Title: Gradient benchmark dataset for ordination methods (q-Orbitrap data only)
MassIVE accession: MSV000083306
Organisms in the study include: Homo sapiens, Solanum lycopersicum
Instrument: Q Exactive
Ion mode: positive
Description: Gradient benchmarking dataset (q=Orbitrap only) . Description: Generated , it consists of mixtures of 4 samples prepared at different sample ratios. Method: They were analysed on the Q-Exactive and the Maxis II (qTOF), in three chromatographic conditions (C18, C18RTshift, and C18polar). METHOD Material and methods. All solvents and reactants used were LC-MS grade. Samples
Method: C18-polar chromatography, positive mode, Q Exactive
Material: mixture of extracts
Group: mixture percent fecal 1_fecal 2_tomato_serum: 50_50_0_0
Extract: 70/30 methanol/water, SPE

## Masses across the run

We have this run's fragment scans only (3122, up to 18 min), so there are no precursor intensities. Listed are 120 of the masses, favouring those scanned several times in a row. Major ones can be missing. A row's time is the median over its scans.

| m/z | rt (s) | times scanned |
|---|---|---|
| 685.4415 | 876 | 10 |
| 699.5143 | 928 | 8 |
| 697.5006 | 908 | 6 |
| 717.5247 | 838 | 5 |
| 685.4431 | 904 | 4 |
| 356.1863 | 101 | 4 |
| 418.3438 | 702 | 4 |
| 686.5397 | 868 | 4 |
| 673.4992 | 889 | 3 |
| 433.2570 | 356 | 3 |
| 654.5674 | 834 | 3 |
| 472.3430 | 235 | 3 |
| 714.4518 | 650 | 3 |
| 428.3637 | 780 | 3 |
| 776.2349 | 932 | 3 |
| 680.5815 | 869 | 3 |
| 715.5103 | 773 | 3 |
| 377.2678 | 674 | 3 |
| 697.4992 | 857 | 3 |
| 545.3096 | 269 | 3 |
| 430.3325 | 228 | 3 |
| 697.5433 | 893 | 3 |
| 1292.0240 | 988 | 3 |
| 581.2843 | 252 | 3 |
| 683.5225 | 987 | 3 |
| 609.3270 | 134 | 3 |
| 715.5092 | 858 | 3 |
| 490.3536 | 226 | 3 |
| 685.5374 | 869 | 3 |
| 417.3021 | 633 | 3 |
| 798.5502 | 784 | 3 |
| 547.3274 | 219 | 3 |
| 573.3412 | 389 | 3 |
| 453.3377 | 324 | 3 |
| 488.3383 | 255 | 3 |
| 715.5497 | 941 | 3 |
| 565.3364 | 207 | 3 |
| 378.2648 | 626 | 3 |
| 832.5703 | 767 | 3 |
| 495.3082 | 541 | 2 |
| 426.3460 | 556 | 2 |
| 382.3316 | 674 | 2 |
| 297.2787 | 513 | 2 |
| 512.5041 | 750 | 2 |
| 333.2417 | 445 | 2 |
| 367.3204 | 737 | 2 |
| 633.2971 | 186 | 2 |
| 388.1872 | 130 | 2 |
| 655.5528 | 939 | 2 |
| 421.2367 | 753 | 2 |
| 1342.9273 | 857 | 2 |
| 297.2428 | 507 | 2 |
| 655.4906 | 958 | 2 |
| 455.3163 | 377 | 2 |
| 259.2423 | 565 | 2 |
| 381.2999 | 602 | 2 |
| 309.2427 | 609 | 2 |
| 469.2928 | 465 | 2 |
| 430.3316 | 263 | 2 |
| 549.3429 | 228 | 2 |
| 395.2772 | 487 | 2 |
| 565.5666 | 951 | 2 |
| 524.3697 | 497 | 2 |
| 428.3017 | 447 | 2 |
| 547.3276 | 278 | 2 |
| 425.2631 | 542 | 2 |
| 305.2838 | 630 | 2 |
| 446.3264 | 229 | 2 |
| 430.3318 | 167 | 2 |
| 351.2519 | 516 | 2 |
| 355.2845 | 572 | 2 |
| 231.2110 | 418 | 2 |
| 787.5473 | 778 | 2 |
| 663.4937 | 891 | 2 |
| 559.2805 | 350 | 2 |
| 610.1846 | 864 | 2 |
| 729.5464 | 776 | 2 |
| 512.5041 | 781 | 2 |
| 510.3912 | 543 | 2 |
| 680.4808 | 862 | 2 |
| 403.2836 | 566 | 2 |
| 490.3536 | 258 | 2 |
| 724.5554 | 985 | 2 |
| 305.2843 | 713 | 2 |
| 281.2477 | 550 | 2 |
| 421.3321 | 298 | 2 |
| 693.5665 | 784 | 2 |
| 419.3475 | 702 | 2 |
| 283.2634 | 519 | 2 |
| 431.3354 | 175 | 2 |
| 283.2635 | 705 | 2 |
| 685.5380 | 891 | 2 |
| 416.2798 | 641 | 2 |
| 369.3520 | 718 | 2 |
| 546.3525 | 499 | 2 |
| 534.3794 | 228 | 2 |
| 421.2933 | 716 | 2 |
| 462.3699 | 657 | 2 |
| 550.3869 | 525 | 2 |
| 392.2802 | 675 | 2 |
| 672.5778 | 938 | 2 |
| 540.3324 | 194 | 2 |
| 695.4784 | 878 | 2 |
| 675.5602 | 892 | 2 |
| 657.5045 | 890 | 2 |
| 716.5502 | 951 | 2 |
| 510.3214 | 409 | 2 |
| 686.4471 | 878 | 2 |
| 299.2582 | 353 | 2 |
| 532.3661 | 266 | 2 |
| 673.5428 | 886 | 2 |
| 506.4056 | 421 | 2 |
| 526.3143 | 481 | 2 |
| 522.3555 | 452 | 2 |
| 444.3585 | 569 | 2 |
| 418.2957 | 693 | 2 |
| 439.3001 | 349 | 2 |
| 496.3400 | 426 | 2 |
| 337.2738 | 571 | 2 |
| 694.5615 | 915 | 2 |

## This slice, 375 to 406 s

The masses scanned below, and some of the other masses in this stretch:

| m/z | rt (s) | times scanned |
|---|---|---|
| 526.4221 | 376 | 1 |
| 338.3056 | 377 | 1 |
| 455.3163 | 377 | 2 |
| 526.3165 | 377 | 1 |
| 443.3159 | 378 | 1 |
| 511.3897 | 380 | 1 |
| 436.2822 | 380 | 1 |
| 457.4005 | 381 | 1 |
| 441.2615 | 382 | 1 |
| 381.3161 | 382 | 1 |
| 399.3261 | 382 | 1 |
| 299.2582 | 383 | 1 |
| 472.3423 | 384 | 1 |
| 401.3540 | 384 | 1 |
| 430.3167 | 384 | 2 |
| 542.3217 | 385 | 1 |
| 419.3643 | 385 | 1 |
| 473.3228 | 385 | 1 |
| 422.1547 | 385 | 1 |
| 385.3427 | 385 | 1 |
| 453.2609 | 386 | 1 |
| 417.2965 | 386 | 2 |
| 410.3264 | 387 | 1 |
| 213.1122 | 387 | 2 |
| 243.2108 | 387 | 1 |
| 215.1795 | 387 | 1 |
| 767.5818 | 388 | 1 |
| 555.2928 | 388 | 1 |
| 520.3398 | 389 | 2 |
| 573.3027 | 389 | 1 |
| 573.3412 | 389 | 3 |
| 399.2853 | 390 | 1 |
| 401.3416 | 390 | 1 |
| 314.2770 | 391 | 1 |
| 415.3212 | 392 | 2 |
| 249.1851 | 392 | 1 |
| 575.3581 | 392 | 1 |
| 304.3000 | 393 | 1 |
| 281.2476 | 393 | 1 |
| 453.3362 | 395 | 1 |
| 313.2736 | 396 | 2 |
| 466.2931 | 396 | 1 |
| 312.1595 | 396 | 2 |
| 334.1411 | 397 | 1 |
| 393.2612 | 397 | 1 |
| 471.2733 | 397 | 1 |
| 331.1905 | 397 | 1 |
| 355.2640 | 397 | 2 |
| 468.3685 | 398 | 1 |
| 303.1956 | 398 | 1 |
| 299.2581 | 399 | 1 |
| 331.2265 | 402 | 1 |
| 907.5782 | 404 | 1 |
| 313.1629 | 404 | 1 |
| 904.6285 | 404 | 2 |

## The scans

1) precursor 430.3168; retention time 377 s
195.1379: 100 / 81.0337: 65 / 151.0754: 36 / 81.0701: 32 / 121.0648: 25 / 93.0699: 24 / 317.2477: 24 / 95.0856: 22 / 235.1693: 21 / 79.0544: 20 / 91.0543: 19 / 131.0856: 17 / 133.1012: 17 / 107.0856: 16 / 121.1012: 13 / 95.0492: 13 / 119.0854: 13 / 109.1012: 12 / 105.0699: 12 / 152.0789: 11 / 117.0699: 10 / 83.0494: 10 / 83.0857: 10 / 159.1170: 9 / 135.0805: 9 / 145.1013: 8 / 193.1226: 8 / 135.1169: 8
Assigned product ions: 195.1379 C12H19O2+, 151.0754 C9H11O2+, 81.0701 C6H9+, 81.0337 C5H5O+. Likely formula C23H40O6 ([M+NH4]+, ion C23H44NO6+).

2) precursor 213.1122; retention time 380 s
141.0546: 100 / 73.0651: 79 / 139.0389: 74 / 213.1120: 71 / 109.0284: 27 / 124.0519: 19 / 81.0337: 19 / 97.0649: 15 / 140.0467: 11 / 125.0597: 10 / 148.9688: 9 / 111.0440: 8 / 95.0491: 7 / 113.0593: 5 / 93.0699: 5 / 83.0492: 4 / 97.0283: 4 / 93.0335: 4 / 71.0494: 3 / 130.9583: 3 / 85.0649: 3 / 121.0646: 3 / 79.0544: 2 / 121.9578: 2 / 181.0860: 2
Fragment formulas: 141.0546 C7H9O3+, 73.0651 C4H9O+. Likely formula C11H16O4 ([M+H]+, ion C11H17O4+).

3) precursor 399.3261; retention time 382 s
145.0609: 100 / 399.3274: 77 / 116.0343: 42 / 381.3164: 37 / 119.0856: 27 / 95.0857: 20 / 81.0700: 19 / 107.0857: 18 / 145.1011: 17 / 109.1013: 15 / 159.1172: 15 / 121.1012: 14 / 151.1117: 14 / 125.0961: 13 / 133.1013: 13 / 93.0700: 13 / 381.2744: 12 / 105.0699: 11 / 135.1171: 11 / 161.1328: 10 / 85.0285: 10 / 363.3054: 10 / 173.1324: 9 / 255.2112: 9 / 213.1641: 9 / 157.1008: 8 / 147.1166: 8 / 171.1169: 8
The ion is C27H43O2+.

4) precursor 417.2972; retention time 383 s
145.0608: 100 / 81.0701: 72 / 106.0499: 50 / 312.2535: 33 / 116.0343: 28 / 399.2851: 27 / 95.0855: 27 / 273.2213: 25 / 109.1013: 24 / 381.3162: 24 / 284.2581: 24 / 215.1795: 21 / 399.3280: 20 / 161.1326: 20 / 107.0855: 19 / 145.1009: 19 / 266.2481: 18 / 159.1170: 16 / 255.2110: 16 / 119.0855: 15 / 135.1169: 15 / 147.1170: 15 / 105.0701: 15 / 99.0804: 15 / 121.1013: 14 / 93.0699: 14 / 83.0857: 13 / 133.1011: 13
Assigned product ions: 145.0608 C5H9N2O3+, 81.0701 C6H9+. Likely formula C21H40N2O6 ([M+H]+, ion C21H41N2O6+). Class: Carboxylic acids and derivatives.
Chance of each structure for C21H40N2O6 [M+H]+: CCCCCCCCCCCCCC(O)CC(=O)NCC(=O)NC(CO)C(=O)O (in silico), p=0.12; CC(C)CCCCCCCCCCC(O)CC(=O)NCC(=O)NC(CO)C(=O)O (in silico), p=0.06; not listed, p=0.82

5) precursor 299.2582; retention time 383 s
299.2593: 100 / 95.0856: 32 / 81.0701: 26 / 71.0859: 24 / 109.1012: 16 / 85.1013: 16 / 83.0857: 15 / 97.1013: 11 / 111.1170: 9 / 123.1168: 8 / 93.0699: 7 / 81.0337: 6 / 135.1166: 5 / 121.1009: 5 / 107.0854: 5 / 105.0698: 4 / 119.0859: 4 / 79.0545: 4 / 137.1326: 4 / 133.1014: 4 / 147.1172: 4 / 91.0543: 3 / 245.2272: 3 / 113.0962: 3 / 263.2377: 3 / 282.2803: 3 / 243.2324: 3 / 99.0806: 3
Assigned product ions: 109.1012 C8H13+, 95.0856 C7H11+, 85.1013 C6H13+, 83.0857 C6H11+, 81.0701 C6H9+, 71.0859 C5H11+. The ion is C18H35O3+. Class: Glycerolipids.

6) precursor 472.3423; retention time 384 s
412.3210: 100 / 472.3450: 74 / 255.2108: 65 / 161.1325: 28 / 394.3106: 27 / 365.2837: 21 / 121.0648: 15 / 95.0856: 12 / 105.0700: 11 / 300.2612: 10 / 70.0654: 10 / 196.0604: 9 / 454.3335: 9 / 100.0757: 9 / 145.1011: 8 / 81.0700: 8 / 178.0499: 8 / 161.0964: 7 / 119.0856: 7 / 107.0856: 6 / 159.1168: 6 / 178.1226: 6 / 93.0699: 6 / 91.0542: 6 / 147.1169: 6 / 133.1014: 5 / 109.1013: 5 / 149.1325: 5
Assigned product ions: 412.3210 C27H42NO2+, 255.2108 C19H27+, 161.1325 C12H17+. The ion is C29H46NO4+. Class: Steroids and steroid derivatives.

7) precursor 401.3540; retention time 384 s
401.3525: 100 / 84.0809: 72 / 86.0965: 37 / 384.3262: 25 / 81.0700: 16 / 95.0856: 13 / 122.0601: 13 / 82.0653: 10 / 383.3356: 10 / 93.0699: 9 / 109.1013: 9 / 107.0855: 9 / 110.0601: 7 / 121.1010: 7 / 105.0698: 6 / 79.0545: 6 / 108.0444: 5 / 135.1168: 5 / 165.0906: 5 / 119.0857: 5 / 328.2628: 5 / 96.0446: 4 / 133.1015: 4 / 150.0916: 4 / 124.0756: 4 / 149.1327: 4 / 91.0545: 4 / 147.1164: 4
Peaks explained: 384.3262 C26H42NO+, 122.0601 C7H8NO+, 95.0856 C7H11+, 86.0965 C5H12N+, 84.0809 C5H10N+, 81.0700 C6H9+. Tentative composition C26H45N2O+.

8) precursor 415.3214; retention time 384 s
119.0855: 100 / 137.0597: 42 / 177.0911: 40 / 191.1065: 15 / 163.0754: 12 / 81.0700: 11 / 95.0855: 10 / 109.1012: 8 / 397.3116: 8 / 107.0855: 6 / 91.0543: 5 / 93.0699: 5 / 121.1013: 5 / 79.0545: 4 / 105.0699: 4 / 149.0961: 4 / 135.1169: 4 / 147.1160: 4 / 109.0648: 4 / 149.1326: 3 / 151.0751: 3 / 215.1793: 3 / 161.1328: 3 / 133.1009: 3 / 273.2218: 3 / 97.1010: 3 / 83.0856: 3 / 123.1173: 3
Peaks explained: 191.1065 C12H15O2+, 177.0911 C11H13O2+, 137.0597 C8H9O2+, 119.0855 C9H11+. The ion is C27H43O3+.

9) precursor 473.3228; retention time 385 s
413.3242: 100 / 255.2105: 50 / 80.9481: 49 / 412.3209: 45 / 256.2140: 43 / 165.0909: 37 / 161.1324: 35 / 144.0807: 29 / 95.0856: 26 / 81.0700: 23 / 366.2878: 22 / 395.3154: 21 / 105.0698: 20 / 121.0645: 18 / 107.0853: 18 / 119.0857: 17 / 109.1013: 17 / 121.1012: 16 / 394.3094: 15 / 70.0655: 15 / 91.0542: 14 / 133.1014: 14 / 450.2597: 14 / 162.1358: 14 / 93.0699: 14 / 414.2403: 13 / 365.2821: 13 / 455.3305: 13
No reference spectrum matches. No formula scored well. Fragments with one fitting formula: 161.1324 C12H17+, 144.0807 C10H10N+, 105.0698 C8H9+, 95.0856 C7H11+, 81.0700 C6H9+.

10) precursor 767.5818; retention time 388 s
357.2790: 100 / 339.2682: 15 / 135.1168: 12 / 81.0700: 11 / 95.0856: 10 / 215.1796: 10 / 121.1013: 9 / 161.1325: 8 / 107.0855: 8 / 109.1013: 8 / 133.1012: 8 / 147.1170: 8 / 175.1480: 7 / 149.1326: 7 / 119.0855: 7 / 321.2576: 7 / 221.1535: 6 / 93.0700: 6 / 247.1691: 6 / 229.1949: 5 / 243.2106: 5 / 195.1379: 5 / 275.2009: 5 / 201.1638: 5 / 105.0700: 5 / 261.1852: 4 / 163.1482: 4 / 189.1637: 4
Assigned product ions: 357.2790 C24H37O2+, 339.2682 C24H35O+, 81.0700 C6H9+. Tentatively CC(CCC(=O)OC1CCC2(C)C(CCC3C2CC(O)C2(C)C(C(C)CCC(=O)O)CCC32)C1)C1CCC2C3CCC4CC(O)CCC4(C)C3CC(O)C12C or a related isomer (C48H78O7, [M+H]+).

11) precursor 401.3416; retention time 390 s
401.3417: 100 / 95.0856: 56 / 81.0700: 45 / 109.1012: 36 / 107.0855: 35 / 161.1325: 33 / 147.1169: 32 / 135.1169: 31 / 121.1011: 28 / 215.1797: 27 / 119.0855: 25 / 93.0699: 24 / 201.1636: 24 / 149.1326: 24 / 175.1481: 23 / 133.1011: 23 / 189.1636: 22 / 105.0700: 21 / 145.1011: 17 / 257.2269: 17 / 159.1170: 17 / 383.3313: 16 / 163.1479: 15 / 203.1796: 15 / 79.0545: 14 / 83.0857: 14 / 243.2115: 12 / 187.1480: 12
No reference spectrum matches. No formula scored well. Losses from the precursor: H2O to 383.3313. Fragments with one fitting formula: 161.1325 C12H17+, 109.1012 C8H13+, 107.0855 C8H11+, 95.0856 C7H11+, 81.0700 C6H9+.

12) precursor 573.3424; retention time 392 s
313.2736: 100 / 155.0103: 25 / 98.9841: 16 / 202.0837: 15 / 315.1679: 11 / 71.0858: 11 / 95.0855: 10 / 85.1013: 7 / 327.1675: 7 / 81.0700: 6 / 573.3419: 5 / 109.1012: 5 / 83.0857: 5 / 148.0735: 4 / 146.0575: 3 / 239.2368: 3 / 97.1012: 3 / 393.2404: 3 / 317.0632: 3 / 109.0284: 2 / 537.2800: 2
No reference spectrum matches. No formula scored well. Fragments with one fitting formula: 109.1012 C8H13+, 95.0855 C7H11+, 85.1013 C6H13+, 81.0700 C6H9+, 71.0858 C5H11+.

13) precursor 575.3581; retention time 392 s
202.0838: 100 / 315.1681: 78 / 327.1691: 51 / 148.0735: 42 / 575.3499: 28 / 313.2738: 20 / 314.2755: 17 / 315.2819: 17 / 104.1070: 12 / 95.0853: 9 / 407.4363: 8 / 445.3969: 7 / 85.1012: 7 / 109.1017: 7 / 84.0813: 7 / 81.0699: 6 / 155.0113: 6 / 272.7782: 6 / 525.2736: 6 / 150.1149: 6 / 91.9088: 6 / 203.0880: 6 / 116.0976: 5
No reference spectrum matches. No formula scored well. Fragments with one fitting formula: 109.1017 C8H13+, 104.1070 C5H14NO+, 95.0853 C7H11+, 85.1012 C6H13+, 84.0813 C5H10N+.

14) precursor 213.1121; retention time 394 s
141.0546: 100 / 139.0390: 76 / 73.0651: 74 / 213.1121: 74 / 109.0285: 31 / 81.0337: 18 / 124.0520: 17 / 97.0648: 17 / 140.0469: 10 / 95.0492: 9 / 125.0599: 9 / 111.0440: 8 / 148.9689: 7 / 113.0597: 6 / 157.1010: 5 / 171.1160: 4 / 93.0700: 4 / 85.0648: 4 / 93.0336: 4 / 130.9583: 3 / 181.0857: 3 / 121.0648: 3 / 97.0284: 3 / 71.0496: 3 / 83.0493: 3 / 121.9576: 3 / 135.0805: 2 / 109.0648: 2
Assigned product ions: 141.0546 C7H9O3+, 139.0390 C7H7O3+. Likely formula C11H16O4 ([M+H]+, ion C11H17O4+).

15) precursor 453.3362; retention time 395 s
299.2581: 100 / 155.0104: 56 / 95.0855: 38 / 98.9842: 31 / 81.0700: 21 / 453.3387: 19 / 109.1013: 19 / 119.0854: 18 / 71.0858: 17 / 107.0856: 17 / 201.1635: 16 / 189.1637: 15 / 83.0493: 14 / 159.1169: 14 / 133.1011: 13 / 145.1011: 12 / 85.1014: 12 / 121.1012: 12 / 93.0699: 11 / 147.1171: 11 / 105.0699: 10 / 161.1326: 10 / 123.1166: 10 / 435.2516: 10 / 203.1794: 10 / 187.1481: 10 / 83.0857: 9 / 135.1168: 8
Peaks explained: 299.2581 C18H35O3+, 109.1013 C8H13+, 95.0855 C7H11+, 81.0700 C6H9+. The ion is C30H45O3+.
Chance of each structure for C30H46O4 [M+H-H2O]+: enoxolone, CC1(C(=O)O)CCC2(C)CCC3(C)C(=CC(=O)C4C5(C)CCC(O)C(C)(C)C5CCC43C)C2C1, p=0.11; not listed, p=0.89

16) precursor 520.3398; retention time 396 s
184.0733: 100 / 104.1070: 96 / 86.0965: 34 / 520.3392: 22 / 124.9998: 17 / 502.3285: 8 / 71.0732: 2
[M+H]+ of LPC 18:2, C26H50NO7P (rule-based lipid annotation).

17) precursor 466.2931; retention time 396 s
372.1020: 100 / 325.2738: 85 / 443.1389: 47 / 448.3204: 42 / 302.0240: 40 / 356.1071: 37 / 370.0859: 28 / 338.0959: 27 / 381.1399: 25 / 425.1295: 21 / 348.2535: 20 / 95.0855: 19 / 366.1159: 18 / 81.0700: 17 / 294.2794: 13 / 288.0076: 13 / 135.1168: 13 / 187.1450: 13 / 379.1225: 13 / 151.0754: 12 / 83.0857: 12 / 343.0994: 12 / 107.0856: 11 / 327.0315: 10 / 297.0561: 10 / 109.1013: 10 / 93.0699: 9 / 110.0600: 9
Level 3: LPE 17:1 | C22H44NO7P | [M+H]+.

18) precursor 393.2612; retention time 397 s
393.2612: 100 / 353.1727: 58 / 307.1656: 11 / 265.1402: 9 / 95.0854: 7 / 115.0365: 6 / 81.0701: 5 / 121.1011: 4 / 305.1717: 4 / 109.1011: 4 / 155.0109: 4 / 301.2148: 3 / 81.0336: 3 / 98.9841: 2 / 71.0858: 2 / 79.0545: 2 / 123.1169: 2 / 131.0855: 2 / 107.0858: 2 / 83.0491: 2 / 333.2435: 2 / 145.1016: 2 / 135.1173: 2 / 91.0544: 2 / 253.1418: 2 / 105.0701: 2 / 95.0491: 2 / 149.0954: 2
Tentative composition C21H38NaO5+. The call may need more than this one scan.

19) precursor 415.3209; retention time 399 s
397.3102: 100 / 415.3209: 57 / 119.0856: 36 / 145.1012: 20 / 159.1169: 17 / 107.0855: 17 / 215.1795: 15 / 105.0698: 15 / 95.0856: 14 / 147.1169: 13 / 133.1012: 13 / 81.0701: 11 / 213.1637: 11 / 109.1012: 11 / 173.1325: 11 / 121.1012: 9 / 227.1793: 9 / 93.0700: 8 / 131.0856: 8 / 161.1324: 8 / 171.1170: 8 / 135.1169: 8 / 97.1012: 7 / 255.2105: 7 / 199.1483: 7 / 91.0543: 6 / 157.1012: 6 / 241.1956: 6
Fragments: 397.3102 C27H41O2+, 119.0856 C9H11+. The ion is C27H43O3+.

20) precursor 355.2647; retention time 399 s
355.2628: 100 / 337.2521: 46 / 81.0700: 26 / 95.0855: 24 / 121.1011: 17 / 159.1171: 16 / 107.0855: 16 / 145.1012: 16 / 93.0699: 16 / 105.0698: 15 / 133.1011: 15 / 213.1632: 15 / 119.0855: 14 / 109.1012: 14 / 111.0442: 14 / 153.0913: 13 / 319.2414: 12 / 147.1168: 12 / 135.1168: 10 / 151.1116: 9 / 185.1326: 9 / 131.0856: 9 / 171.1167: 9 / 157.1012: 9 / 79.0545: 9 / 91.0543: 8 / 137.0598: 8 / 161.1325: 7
The ion is C24H35O2+. Class: Steroids and steroid derivatives.

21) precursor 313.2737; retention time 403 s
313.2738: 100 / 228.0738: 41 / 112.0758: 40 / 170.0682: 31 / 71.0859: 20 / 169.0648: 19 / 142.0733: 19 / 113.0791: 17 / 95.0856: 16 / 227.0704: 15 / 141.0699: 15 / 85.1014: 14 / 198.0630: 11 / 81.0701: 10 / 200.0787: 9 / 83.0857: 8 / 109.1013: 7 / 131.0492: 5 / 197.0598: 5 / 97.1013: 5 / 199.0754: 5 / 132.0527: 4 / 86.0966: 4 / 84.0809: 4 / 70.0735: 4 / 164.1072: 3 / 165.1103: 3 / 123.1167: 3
The ion is C19H37O3+. A better scan would help confirm this.

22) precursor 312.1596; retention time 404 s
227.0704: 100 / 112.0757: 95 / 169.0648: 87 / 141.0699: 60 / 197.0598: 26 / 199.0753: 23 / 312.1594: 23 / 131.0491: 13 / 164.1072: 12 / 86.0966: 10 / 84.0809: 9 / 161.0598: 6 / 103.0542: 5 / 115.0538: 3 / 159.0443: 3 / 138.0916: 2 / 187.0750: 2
Fragment formulas: 227.0704 C14H11O3+, 112.0757 C6H10NO+. Tentatively Piperettine, O=C(C=CC=CC=Cc1ccc2c(c1)OCO2)N1CCCCC1 or a related isomer (C19H21NO3, [M+H]+). Class: Benzodioxoles.
Chance of each structure for C19H21NO3 [M+H]+: Piperettine, O=C(C=CC=CC=Cc1ccc2c(c1)OCO2)N1CCCCC1, p=0.41; not listed, p=0.59

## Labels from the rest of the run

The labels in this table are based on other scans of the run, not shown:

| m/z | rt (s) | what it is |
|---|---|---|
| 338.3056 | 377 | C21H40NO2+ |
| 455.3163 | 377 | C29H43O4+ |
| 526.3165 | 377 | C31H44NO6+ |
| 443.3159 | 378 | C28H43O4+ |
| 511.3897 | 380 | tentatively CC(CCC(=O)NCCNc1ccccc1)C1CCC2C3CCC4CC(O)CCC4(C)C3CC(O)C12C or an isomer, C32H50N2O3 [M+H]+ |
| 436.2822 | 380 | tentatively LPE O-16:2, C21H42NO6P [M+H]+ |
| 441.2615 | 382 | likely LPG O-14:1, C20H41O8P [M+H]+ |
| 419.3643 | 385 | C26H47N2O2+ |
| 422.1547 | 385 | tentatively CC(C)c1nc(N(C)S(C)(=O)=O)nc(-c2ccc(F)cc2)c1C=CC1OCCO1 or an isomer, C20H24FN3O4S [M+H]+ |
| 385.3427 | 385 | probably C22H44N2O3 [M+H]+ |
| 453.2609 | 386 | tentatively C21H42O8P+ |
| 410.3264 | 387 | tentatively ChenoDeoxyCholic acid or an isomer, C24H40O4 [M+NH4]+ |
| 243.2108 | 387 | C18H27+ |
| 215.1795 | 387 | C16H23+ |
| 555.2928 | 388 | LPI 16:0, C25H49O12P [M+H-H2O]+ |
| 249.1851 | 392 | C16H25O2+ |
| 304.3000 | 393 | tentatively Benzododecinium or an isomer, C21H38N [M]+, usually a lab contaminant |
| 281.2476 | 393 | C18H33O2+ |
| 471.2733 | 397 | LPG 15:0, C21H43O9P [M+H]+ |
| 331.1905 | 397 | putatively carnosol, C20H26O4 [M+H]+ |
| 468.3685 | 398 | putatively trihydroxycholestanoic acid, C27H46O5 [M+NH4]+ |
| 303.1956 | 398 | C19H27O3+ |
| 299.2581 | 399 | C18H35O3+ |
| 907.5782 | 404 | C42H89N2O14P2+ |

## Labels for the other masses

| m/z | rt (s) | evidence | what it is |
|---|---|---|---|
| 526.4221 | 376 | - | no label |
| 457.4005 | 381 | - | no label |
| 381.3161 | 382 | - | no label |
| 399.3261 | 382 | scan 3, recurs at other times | C27H43O2+ (perhaps background, or a peak's tail) |
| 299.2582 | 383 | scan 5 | C18H35O3+ |
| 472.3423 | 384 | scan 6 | C29H46NO4+ |
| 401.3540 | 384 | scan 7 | tentatively C26H45N2O+ |
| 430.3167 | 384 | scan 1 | probably C23H40O6 [M+NH4]+ |
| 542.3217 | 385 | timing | probably [M+Na]+ of the molecule that gives 520.3398 (LPC 18:2) |
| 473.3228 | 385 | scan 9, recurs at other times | no label (perhaps background, or a peak's tail) |
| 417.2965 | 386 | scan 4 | probably C21H40N2O6 [M+H]+ |
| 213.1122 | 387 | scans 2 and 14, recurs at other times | probably C11H16O4 [M+H]+ (perhaps background, or a peak's tail) |
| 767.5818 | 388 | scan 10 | tentatively CC(CCC(=O)OC1CCC2(C)C(CCC3C2CC(O)C2(C)C(C(C)CCC(=O)O)CCC32)C1)C1CCC2C3CCC4CC(O)CCC4(C)C3CC(O)C12C or an isomer, C48H78O7 [M+H]+ |
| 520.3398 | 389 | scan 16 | LPC 18:2, C26H50NO7P [M+H]+ |
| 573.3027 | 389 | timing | probably [M+H]+ of the molecule that gives 555.2928 (LPI 16:0) |
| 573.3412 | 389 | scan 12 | no label |
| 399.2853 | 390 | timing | probably [M+H-H2O]+ of the molecule that gives 417.2965 (C21H40N2O6) |
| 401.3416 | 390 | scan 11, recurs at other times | no label (perhaps background, or a peak's tail) |
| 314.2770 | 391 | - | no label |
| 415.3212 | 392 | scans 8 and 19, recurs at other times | C27H43O3+ (perhaps background, or a peak's tail) |
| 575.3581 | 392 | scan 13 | no label |
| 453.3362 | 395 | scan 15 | C30H45O3+ |
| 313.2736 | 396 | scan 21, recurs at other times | probably C19H37O3+ (perhaps background, or a peak's tail) |
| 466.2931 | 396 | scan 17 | LPE 17:1, C22H44NO7P [M+H]+ |
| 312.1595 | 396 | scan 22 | tentatively Piperettine or an isomer, C19H21NO3 [M+H]+ |
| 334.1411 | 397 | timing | probably [M+Na]+ of the molecule that gives 312.1595 (tentatively Piperettine or an isomer) |
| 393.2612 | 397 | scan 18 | tentatively C21H38NaO5+ |
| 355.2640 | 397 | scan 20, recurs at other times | C24H35O2+ (perhaps background, or a peak's tail) |
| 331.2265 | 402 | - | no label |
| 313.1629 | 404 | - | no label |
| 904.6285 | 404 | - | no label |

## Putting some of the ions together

- At 386 s, 2 masses probably come from one molecule, C21H40N2O6: 417.2965 [M+H]+ and 399.2853 [M+H-H2O]+.
- At 388 s, 2 masses probably come from one molecule, LPI 16:0 (C25H49O12P): 555.2928 [M+H-H2O]+ and 573.3027 [M+H]+.
- At 389 s, 2 masses probably come from one molecule, LPC 18:2 (C26H50NO7P): 520.3398 [M+H]+ and 542.3217 [M+Na]+.
- At 396 s, 2 masses probably come from one molecule, tentatively Piperettine or an isomer (C19H21NO3): 312.1595 [M+H]+ and 334.1411 [M+Na]+.